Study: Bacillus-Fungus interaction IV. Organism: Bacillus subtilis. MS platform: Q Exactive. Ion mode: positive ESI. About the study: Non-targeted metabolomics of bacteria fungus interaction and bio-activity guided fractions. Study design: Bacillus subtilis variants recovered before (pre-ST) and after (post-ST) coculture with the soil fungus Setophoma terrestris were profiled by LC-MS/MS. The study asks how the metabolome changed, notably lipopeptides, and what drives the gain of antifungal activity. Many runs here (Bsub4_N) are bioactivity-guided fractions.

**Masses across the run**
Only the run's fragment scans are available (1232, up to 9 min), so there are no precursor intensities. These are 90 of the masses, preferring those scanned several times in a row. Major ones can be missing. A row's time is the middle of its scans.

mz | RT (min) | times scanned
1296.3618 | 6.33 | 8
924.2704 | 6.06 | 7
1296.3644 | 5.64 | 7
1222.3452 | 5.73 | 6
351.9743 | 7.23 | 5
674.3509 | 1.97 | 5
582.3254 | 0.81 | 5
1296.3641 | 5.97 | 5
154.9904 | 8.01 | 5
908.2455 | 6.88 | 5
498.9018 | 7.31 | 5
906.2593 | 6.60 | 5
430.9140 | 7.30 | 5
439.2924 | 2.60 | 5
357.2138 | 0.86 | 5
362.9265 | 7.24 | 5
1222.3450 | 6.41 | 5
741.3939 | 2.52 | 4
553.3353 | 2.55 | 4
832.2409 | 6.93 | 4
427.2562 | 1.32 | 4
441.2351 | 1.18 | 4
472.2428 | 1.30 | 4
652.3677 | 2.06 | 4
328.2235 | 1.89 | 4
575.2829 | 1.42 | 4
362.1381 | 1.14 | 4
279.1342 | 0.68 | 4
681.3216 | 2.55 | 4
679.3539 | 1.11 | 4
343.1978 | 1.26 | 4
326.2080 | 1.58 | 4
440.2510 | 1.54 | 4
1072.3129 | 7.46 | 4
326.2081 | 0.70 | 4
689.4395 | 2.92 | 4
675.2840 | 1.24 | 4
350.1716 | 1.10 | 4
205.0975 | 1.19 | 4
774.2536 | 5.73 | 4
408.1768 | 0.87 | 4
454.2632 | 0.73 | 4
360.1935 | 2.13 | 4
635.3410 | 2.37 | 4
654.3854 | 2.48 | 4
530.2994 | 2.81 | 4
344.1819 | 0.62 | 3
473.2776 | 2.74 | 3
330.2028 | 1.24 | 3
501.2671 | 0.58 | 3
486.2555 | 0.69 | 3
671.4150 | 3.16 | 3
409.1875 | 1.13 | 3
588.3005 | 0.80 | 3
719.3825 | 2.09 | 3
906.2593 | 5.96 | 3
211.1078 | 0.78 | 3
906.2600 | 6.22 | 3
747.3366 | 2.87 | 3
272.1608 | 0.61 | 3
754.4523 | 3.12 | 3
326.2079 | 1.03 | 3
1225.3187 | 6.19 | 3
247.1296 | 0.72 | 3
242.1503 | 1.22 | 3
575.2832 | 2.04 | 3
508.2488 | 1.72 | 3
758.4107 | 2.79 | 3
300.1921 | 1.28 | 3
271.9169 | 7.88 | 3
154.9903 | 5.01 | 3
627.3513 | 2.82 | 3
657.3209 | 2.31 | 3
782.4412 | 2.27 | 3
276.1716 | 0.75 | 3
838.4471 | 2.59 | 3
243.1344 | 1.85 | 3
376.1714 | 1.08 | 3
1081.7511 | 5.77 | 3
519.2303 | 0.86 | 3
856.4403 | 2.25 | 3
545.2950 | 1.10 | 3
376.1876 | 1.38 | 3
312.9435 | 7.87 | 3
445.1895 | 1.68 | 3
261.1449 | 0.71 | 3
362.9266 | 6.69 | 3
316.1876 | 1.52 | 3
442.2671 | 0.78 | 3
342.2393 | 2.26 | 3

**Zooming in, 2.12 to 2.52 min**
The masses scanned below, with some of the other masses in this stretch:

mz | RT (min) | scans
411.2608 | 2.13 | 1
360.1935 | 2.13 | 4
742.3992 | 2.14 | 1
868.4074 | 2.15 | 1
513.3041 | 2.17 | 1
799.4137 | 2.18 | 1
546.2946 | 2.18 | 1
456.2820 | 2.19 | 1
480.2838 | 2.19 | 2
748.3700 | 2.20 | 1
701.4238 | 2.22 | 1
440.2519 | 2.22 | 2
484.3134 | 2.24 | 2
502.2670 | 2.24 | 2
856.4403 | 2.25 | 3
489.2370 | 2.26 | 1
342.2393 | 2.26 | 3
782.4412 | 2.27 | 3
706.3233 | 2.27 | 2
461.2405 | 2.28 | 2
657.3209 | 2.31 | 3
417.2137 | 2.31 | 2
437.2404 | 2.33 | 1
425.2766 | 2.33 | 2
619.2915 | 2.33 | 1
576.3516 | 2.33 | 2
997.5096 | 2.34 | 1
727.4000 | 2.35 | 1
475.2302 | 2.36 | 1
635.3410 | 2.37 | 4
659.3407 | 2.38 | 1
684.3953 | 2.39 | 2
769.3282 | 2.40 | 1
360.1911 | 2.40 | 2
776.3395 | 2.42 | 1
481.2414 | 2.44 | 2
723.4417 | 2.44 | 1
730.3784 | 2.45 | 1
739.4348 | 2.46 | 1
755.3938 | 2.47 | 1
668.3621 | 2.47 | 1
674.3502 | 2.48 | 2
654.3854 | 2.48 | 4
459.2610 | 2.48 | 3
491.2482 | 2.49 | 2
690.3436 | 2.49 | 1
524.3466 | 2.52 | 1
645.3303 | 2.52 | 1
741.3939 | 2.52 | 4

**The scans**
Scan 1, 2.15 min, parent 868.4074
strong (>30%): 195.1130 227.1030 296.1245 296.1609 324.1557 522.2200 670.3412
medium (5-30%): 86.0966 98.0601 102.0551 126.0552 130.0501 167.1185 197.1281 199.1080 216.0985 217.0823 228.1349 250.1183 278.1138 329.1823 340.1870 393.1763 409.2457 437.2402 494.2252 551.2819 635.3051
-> C37H58N9O15+; most likely C37H57N9O15 as [M+H]+. No structure assigned. Confidence 0.81.
Peak formulas, by exact mass: 86.0966 C5H12N+; 98.0601 C5H8NO+; 102.0551 C4H8NO2+; 126.0552 C6H8NO2+; 130.0501 C5H8NO3+; 167.1185 C9H15N2O+; 195.1130 C10H15N2O2+; 197.1281 C10H17N2O2+; 199.1080 C9H15N2O3+; 217.0823 C8H13N2O5+; 228.1349 C10H18N3O3+; 250.1183 C12H16N3O3+

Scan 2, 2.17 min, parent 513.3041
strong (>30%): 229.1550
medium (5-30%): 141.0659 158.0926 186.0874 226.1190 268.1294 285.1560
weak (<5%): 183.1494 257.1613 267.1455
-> Ion formula probably C23H41N6O7+. Confidence 0.85. Class: Polypeptides. This scan alone may not settle the call.
Peak formulas, by exact mass: 141.0659 C6H9N2O2+; 158.0926 C6H12N3O2+; 183.1494 C10H19N2O+; 186.0874 C7H12N3O3+; 226.1190 C10H16N3O3+; 229.1550 C11H21N2O3+; 268.1294 C12H18N3O4+; 285.1560 C12H21N4O4+

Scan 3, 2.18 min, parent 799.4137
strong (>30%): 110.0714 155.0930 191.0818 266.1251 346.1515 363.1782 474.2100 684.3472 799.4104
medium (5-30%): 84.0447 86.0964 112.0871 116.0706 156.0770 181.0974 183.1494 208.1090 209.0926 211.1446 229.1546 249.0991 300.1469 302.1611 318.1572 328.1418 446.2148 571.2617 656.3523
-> Low-mass fragments fit 155.0930 C6H11N4O+, 116.0706 C5H10NO2+, 110.0714 C5H8N3+, 86.0964 C5H12N+, 84.0447 C4H6NO+. Commonly read as 110.0714 (histidine immonium), though other structures fit.

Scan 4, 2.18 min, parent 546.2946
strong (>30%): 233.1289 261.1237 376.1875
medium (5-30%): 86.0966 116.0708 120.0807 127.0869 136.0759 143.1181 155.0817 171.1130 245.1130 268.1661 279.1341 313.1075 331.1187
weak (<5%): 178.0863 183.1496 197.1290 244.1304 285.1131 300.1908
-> [M+H]+ of C27H39N5O7; a weak lead is CC(N)C(=O)NC(C(=O)N1CCCC1C(=O)NC(Cc1ccc(O)cc1)C(=O)N1CCCC1C(=O)O)C(C)C or something close to it. Confidence 0.60. Class: Polypeptides.
Peak formulas, by exact mass: 86.0966 C5H12N+; 116.0708 C5H10NO2+; 120.0807 C8H10N+; 127.0869 C6H11N2O+; 136.0759 C8H10NO+; 143.1181 C7H15N2O+; 155.0817 C7H11N2O2+; 171.1130 C8H15N2O2+; 183.1496 C10H19N2O+; 197.1290 C10H17N2O2+; 233.1289 C13H17N2O2+; 245.1130 C10H17N2O5+; 261.1237 C14H17N2O3+; 268.1661 C13H22N3O3+; 279.1341 C14H19N2O4+; 313.1075 C18H17O5+; 331.1187 C18H19O6+; 376.1875 C19H26N3O5+

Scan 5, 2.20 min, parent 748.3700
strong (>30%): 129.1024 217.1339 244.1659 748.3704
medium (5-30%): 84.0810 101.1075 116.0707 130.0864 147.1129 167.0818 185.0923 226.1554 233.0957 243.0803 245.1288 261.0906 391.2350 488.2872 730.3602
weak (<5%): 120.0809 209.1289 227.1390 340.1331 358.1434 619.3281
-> [M+H]+ of C35H53N7O9S; probably CSCCC(NC(=O)C(N)CCC(=O)O)C(=O)N1CCCC1C(=O)NC(Cc1ccccc1)C(=O)N1CCCC1C(=O)NC(CCCCN)C(=O)O or a near isomer. Confidence 0.78. Class: Polypeptides.
Peak formulas, by exact mass: 84.0810 C5H10N+; 101.1075 C5H13N2+; 116.0707 C5H10NO2+; 120.0809 C8H10N+; 129.1024 C6H13N2O+; 130.0864 C6H12NO2+; 147.1129 C6H15N2O2+; 167.0818 C8H11N2O2+; 185.0923 C8H13N2O3+; 209.1289 C11H17N2O2+; 217.1339 C13H17N2O+; 226.1554 C11H20N3O2+; 244.1659 C11H22N3O3+; 245.1288 C14H17N2O2+; 730.3602 C35H52N7O8S+ (loss of H2O); 748.3704 C35H54N7O9S+ precursor

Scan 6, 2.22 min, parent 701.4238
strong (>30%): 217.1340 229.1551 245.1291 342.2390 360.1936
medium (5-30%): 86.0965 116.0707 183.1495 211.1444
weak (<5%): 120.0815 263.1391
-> Ranked ion formulas (unconfirmed): C35H61N2O12+ 0.12. Low-mass fragments fit 116.0707 C5H10NO2+, 86.0965 C5H12N+.

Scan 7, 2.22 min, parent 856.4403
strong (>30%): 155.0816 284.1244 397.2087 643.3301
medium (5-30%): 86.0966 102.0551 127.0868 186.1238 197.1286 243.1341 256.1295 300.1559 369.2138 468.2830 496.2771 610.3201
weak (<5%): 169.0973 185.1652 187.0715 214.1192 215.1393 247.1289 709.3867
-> C37H62N9O14+; most likely C37H61N9O14 as [M+H]+. No structure assigned. Confidence 0.81. Class: Carboxylic acids and derivatives.
Peak formulas, by exact mass: 86.0966 C5H12N+; 102.0551 C4H8NO2+; 127.0868 C6H11N2O+; 155.0816 C7H11N2O2+; 185.1652 C10H21N2O+; 186.1238 C8H16N3O2+; 187.0715 C7H11N2O4+; 197.1286 C10H17N2O2+; 214.1192 C9H16N3O3+; 215.1393 C10H19N2O3+; 243.1341 C11H19N2O4+; 247.1289 C10H19N2O5+

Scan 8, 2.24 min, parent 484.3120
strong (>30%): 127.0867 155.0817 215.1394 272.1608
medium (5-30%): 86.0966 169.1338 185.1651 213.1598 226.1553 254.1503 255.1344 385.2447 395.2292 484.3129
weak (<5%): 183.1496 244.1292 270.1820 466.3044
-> [M+H]+ of C23H41N5O6; a weak lead is CC(C)CC(NC(=O)C(N)C(C)C)C(=O)NCC(=O)N1CCCC1C(=O)NC(C(=O)O)C(C)C or something close to it. Confidence 0.51.
Peak formulas, by exact mass: 86.0966 C5H12N+; 127.0867 C6H11N2O+; 155.0817 C7H11N2O2+; 169.1338 C9H17N2O+; 185.1651 C10H21N2O+; 213.1598 C11H21N2O2+; 215.1394 C10H19N2O3+; 226.1553 C11H20N3O2+; 254.1503 C12H20N3O3+; 255.1344 C12H19N2O4+; 272.1608 C12H22N3O4+; 385.2447 C18H33N4O5+ (loss of C5H9NO); 395.2292 C19H31N4O5+ (loss of C4H11NO); 484.3129 C23H42N5O6+ precursor
Chance of each structure for C23H41N5O6 [M+H]+: CC(C)CC(NC(=O)C(N)C(C)C)C(=O)NCC(=O)N1CCCC1C(=O)NC(C(=O)O)C(C)C, p=0.20; CCC(C)C(NC(=O)C(N)C(C)C)C(=O)NCC(=O)N1CCCC1C(=O)NC(C(=O)O)C(C)C (in silico), p=0.04; CCC(C)C(N)C(=O)NC(C(=O)NCC(=O)N1CCCC1C(=O)NC(C(=O)O)C(C)C)C(C)C (in silico), p=0.03; not listed, p=0.73

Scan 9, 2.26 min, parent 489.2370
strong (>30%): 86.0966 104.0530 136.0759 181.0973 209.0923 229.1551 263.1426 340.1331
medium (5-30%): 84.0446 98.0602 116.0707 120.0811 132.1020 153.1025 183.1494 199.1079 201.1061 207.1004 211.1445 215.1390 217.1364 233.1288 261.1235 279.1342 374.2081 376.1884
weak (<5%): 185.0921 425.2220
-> C21H37N4O7S+; most likely C21H36N4O7S as [M+H]+. No structure assigned. Confidence 0.77.
Peak formulas, by exact mass: 84.0446 C4H6NO+; 86.0966 C5H12N+; 98.0602 C5H8NO+; 104.0530 C4H10NS+; 116.0707 C5H10NO2+; 120.0811 C8H10N+; 132.1020 C6H14NO2+; 136.0759 C8H10NO+; 153.1025 C8H13N2O+; 181.0973 C9H13N2O2+; 183.1494 C10H19N2O+; 185.0921 C8H13N2O3+; 199.1079 C9H15N2O3+; 201.1061 C9H17N2OS+; 209.0923 C10H13N2O3+; 211.1445 C11H19N2O2+; 215.1390 C10H19N2O3+; 217.1364 C10H21N2OS+; 229.1551 C11H21N2O3+; 233.1288 C13H17N2O2+; 261.1235 C14H17N2O3+; 279.1342 C14H19N2O4+; 340.1331 C15H22N3O4S+; 374.2081 C20H28N3O4+; 376.1884 C19H26N3O5+; 425.2220 C20H33N4O4S+ (loss of CH2O2 + H2O)

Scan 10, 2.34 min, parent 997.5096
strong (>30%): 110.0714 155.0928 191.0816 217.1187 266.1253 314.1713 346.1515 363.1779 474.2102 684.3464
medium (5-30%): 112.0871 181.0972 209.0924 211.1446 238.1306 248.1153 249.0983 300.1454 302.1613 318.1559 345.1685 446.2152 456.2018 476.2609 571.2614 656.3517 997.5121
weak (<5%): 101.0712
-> Ion formula probably C46H69N12O13+. Confidence 0.57.
Peak formulas, by exact mass: 101.0712 C4H9N2O+; 110.0714 C5H8N3+; 112.0871 C5H10N3+; 155.0928 C6H11N4O+; 181.0972 C9H13N2O2+; 191.0816 C10H11N2O2+; 209.0924 C10H13N2O3+; 211.1446 C11H19N2O2+; 217.1187 C9H17N2O4+; 238.1306 C10H16N5O2+; 248.1153 C11H14N5O2+; 266.1253 C11H16N5O3+; 997.5121 C46H69N12O13+ precursor

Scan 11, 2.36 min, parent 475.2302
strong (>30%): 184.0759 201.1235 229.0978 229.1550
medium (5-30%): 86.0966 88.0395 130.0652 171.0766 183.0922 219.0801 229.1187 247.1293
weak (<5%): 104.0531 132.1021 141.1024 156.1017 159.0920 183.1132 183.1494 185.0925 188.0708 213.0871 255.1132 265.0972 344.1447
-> Ranked ion formulas (unconfirmed): C21H35N2O10+ 0.37; C22H39N2O5S2+ 0.10. Low-mass fragments fit 171.0766 C7H11N2O3+, 130.0652 C9H8N+, 88.0395 C3H6NO2+, 86.0966 C5H12N+.

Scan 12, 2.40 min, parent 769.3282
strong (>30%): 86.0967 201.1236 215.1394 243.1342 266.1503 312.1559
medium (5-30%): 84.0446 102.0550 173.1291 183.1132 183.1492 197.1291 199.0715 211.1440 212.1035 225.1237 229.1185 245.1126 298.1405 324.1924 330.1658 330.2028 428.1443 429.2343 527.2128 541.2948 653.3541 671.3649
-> Low-mass fragments fit 102.0550 C4H8NO2+, 86.0967 C5H12N+, 84.0446 C4H6NO+. Commonly read as 86.0967 (leucine or isoleucine immonium), though other structures fit.

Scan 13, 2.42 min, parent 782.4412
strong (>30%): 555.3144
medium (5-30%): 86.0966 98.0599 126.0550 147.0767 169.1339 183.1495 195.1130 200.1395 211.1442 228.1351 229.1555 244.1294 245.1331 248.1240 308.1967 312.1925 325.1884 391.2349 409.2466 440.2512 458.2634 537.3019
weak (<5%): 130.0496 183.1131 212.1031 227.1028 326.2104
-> [M+H]+ of C35H59N9O11; a weak lead is CCC(C)C(NC(=O)C(N)CC(N)=O)C(=O)N1CCCC1C(=O)N1CCCC1C(=O)NC(CC(C)C)C(=O)NC(C(=O)NC(CCC(N)=O)C(=O)O)C(C)O or something close to it. Confidence 0.52.
Peak formulas, by exact mass: 86.0966 C5H12N+; 98.0599 C5H8NO+; 126.0550 C6H8NO2+; 130.0496 C5H8NO3+; 147.0767 C5H11N2O3+; 169.1339 C9H17N2O+; 183.1495 C10H19N2O+; 195.1130 C10H15N2O2+; 200.1395 C9H18N3O2+; 211.1442 C11H19N2O2+; 212.1031 C9H14N3O3+; 227.1028 C10H15N2O4+; 228.1351 C10H18N3O3+; 229.1555 C11H21N2O3+; 244.1294 C10H18N3O4+; 248.1240 C9H18N3O5+; 308.1967 C16H26N3O3+
Chance of each structure for C35H59N9O11 [M+H]+: CCC(C)C(NC(=O)C(N)CC(N)=O)C(=O)N1CCCC1C(=O)N1CCCC1C(=O)NC(CC(C)C)C(=O)NC(C(=O)NC(CCC(N)=O)C(=O)O)C(C)O, p=0.43; not listed, p=0.57

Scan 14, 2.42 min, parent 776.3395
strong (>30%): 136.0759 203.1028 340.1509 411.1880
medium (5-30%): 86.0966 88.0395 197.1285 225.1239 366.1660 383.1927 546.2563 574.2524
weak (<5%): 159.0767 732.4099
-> Low-mass fragments fit 136.0759 C8H10NO+, 88.0395 C3H6NO2+, 86.0966 C5H12N+. Commonly read as 136.0759 (tyrosine immonium), though other structures fit.

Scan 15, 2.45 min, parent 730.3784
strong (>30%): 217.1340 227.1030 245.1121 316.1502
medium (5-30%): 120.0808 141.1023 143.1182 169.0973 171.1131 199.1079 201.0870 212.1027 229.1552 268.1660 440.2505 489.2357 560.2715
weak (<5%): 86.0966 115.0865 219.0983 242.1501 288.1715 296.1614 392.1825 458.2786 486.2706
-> C35H52N7O10+; most likely C35H51N7O10 as [M+H]+. No structure assigned. Confidence 0.75.
Peak formulas, by exact mass: 86.0966 C5H12N+; 115.0865 C5H11N2O+; 120.0808 C8H10N+; 141.1023 C7H13N2O+; 143.1182 C7H15N2O+; 169.0973 C8H13N2O2+; 171.1131 C8H15N2O2+; 199.1079 C9H15N2O3+; 201.0870 C8H13N2O4+; 212.1027 C9H14N3O3+; 217.1340 C13H17N2O+; 227.1030 C10H15N2O4+; 229.1552 C11H21N2O3+; 245.1121 C8H15N5O4+•; 268.1660 C13H22N3O3+; 316.1502 C13H22N3O6+; 489.2357 C24H33N4O7+; 560.2715 C27H38N5O8+

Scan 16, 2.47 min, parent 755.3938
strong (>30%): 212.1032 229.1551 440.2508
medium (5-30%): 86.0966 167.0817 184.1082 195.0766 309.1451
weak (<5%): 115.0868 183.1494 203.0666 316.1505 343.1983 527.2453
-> C33H55N8O12+; most likely C33H54N8O12 as [M+H]+. No structure assigned. Confidence 0.95.
Peak formulas, by exact mass: 86.0966 C5H12N+; 167.0817 C8H11N2O2+; 184.1082 C8H14N3O2+; 195.0766 C9H11N2O3+; 212.1032 C9H14N3O3+; 229.1551 C11H21N2O3+

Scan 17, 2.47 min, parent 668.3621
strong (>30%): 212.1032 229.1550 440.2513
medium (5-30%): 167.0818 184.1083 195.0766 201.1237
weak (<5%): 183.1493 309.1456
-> C30H50N7O10+; most likely C30H49N7O10 as [M+H]+. No structure assigned. Confidence 0.99. Class: Peptidomimetics.
Peak formulas, by exact mass: 167.0818 C8H11N2O2+; 184.1083 C8H14N3O2+; 195.0766 C9H11N2O3+; 201.1237 C9H17N2O3+; 212.1032 C9H14N3O3+; 229.1550 C11H21N2O3+

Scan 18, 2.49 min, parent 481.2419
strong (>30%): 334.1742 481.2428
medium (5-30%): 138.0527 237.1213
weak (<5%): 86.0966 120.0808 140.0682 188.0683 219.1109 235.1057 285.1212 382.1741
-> C24H34N4NaO5+; most likely C24H34N4O5 as [M+Na]+. No structure assigned. Confidence 0.99. Class: Polypeptides.
Peak formulas, by exact mass: 86.0966 C5H12N+; 120.0808 C8H10N+; 138.0527 C5H9NNaO2+; 140.0682 C5H11NNaO2+; 188.0683 C9H11NNaO2+; 219.1109 C10H16N2NaO2+; 235.1057 C10H16N2NaO3+; 237.1213 C10H18N2NaO3+; 334.1742 C15H25N3NaO4+; 382.1741 C19H25N3NaO4+ (loss of C5H9NO); 481.2428 C24H34N4NaO5+ precursor
Chance of each structure for C24H34N4O5 [M+Na]+: CC(C)C(N)C(=O)N1CCCC1C(=O)N1CCCC1C(=O)NC(Cc1ccccc1)C(=O)O (in silico), p=0.22; not listed, p=0.78

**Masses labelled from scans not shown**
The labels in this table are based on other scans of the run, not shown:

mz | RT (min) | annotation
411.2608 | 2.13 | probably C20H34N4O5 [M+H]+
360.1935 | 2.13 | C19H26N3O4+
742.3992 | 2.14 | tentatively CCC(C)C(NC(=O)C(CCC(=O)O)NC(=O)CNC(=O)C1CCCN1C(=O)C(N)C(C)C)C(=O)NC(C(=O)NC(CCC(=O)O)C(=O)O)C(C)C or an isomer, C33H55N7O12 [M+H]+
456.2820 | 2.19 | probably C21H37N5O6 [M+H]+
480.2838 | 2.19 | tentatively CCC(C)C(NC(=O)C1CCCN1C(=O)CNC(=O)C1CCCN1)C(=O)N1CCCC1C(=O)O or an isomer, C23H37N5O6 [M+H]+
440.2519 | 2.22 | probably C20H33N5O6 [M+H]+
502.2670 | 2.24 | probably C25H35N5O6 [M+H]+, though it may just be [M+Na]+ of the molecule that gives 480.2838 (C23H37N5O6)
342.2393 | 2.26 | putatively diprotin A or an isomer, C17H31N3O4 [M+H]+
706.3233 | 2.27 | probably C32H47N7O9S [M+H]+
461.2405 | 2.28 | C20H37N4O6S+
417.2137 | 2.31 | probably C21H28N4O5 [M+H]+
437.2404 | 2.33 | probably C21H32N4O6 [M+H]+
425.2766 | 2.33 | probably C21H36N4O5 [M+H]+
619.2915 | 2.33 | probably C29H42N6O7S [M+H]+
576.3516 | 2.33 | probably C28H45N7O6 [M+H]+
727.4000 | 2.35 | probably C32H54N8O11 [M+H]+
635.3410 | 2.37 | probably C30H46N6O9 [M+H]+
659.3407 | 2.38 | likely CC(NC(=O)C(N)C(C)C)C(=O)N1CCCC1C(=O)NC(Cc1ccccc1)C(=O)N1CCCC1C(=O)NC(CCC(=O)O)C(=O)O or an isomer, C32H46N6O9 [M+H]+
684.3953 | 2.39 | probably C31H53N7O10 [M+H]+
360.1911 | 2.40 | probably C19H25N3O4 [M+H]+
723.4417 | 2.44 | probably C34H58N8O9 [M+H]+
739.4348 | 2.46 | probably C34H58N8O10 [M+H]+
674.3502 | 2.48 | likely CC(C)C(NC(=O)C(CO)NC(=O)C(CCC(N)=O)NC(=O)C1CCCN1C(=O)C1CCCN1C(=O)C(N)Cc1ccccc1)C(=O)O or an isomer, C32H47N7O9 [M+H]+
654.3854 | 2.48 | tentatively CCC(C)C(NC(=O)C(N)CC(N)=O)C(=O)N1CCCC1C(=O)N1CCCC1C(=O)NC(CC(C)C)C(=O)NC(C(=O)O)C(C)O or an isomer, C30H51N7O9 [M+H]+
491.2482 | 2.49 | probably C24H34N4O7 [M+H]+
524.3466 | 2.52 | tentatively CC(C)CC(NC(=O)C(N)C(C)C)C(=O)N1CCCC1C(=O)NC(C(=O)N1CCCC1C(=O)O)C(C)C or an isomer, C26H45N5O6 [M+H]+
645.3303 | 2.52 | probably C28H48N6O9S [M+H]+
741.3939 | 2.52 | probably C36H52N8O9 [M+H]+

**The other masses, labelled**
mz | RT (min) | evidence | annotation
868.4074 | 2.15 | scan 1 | probably C37H57N9O15 [M+H]+
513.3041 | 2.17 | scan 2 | tentatively C23H41N6O7+
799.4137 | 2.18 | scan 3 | unknown
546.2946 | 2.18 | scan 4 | tentatively CC(N)C(=O)NC(C(=O)N1CCCC1C(=O)NC(Cc1ccc(O)cc1)C(=O)N1CCCC1C(=O)O)C(C)C or an isomer, C27H39N5O7 [M+H]+
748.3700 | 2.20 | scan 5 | likely CSCCC(NC(=O)C(N)CCC(=O)O)C(=O)N1CCCC1C(=O)NC(Cc1ccccc1)C(=O)N1CCCC1C(=O)NC(CCCCN)C(=O)O or an isomer, C35H53N7O9S [M+H]+
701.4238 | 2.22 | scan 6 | unknown
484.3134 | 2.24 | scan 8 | tentatively CC(C)CC(NC(=O)C(N)C(C)C)C(=O)NCC(=O)N1CCCC1C(=O)NC(C(=O)O)C(C)C or an isomer, C23H41N5O6 [M+H]+
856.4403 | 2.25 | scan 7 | probably C37H61N9O14 [M+H]+
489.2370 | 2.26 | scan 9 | probably C21H36N4O7S [M+H]+
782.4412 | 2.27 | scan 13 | tentatively CCC(C)C(NC(=O)C(N)CC(N)=O)C(=O)N1CCCC1C(=O)N1CCCC1C(=O)NC(CC(C)C)C(=O)NC(C(=O)NC(CCC(N)=O)C(=O)O)C(C)O or an isomer, C35H59N9O11 [M+H]+
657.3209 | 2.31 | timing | probably [M+Na]+ of the molecule that gives 635.3410 (C30H46N6O9)
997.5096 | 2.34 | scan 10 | tentatively C46H69N12O13+
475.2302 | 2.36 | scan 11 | unknown
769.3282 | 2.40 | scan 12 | unknown
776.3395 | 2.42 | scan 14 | unknown
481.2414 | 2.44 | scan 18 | probably C24H34N4O5 [M+Na]+
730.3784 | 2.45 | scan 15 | probably C35H51N7O10 [M+H]+
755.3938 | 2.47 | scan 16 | probably C33H54N8O12 [M+H]+
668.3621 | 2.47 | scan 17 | probably C30H49N7O10 [M+H]+
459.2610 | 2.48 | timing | probably [M+H]+ of the molecule that gives 481.2414 (C24H34N4O5)
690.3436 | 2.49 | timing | probably [M+Na]+ of the molecule that gives 668.3621 (C30H49N7O10)

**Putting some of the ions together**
- At 2.37 min, 2 masses probably come from one molecule, C30H46N6O9: 635.3410 [M+H]+ and 657.3209 [M+Na]+.
- At 2.44 min, 2 masses probably come from one molecule, C24H34N4O5: 481.2414 [M+Na]+ and 459.2610 [M+H]+.
- At 2.47 min, 2 masses probably come from one molecule, C30H49N7O10: 668.3621 [M+H]+ and 690.3436 [M+Na]+.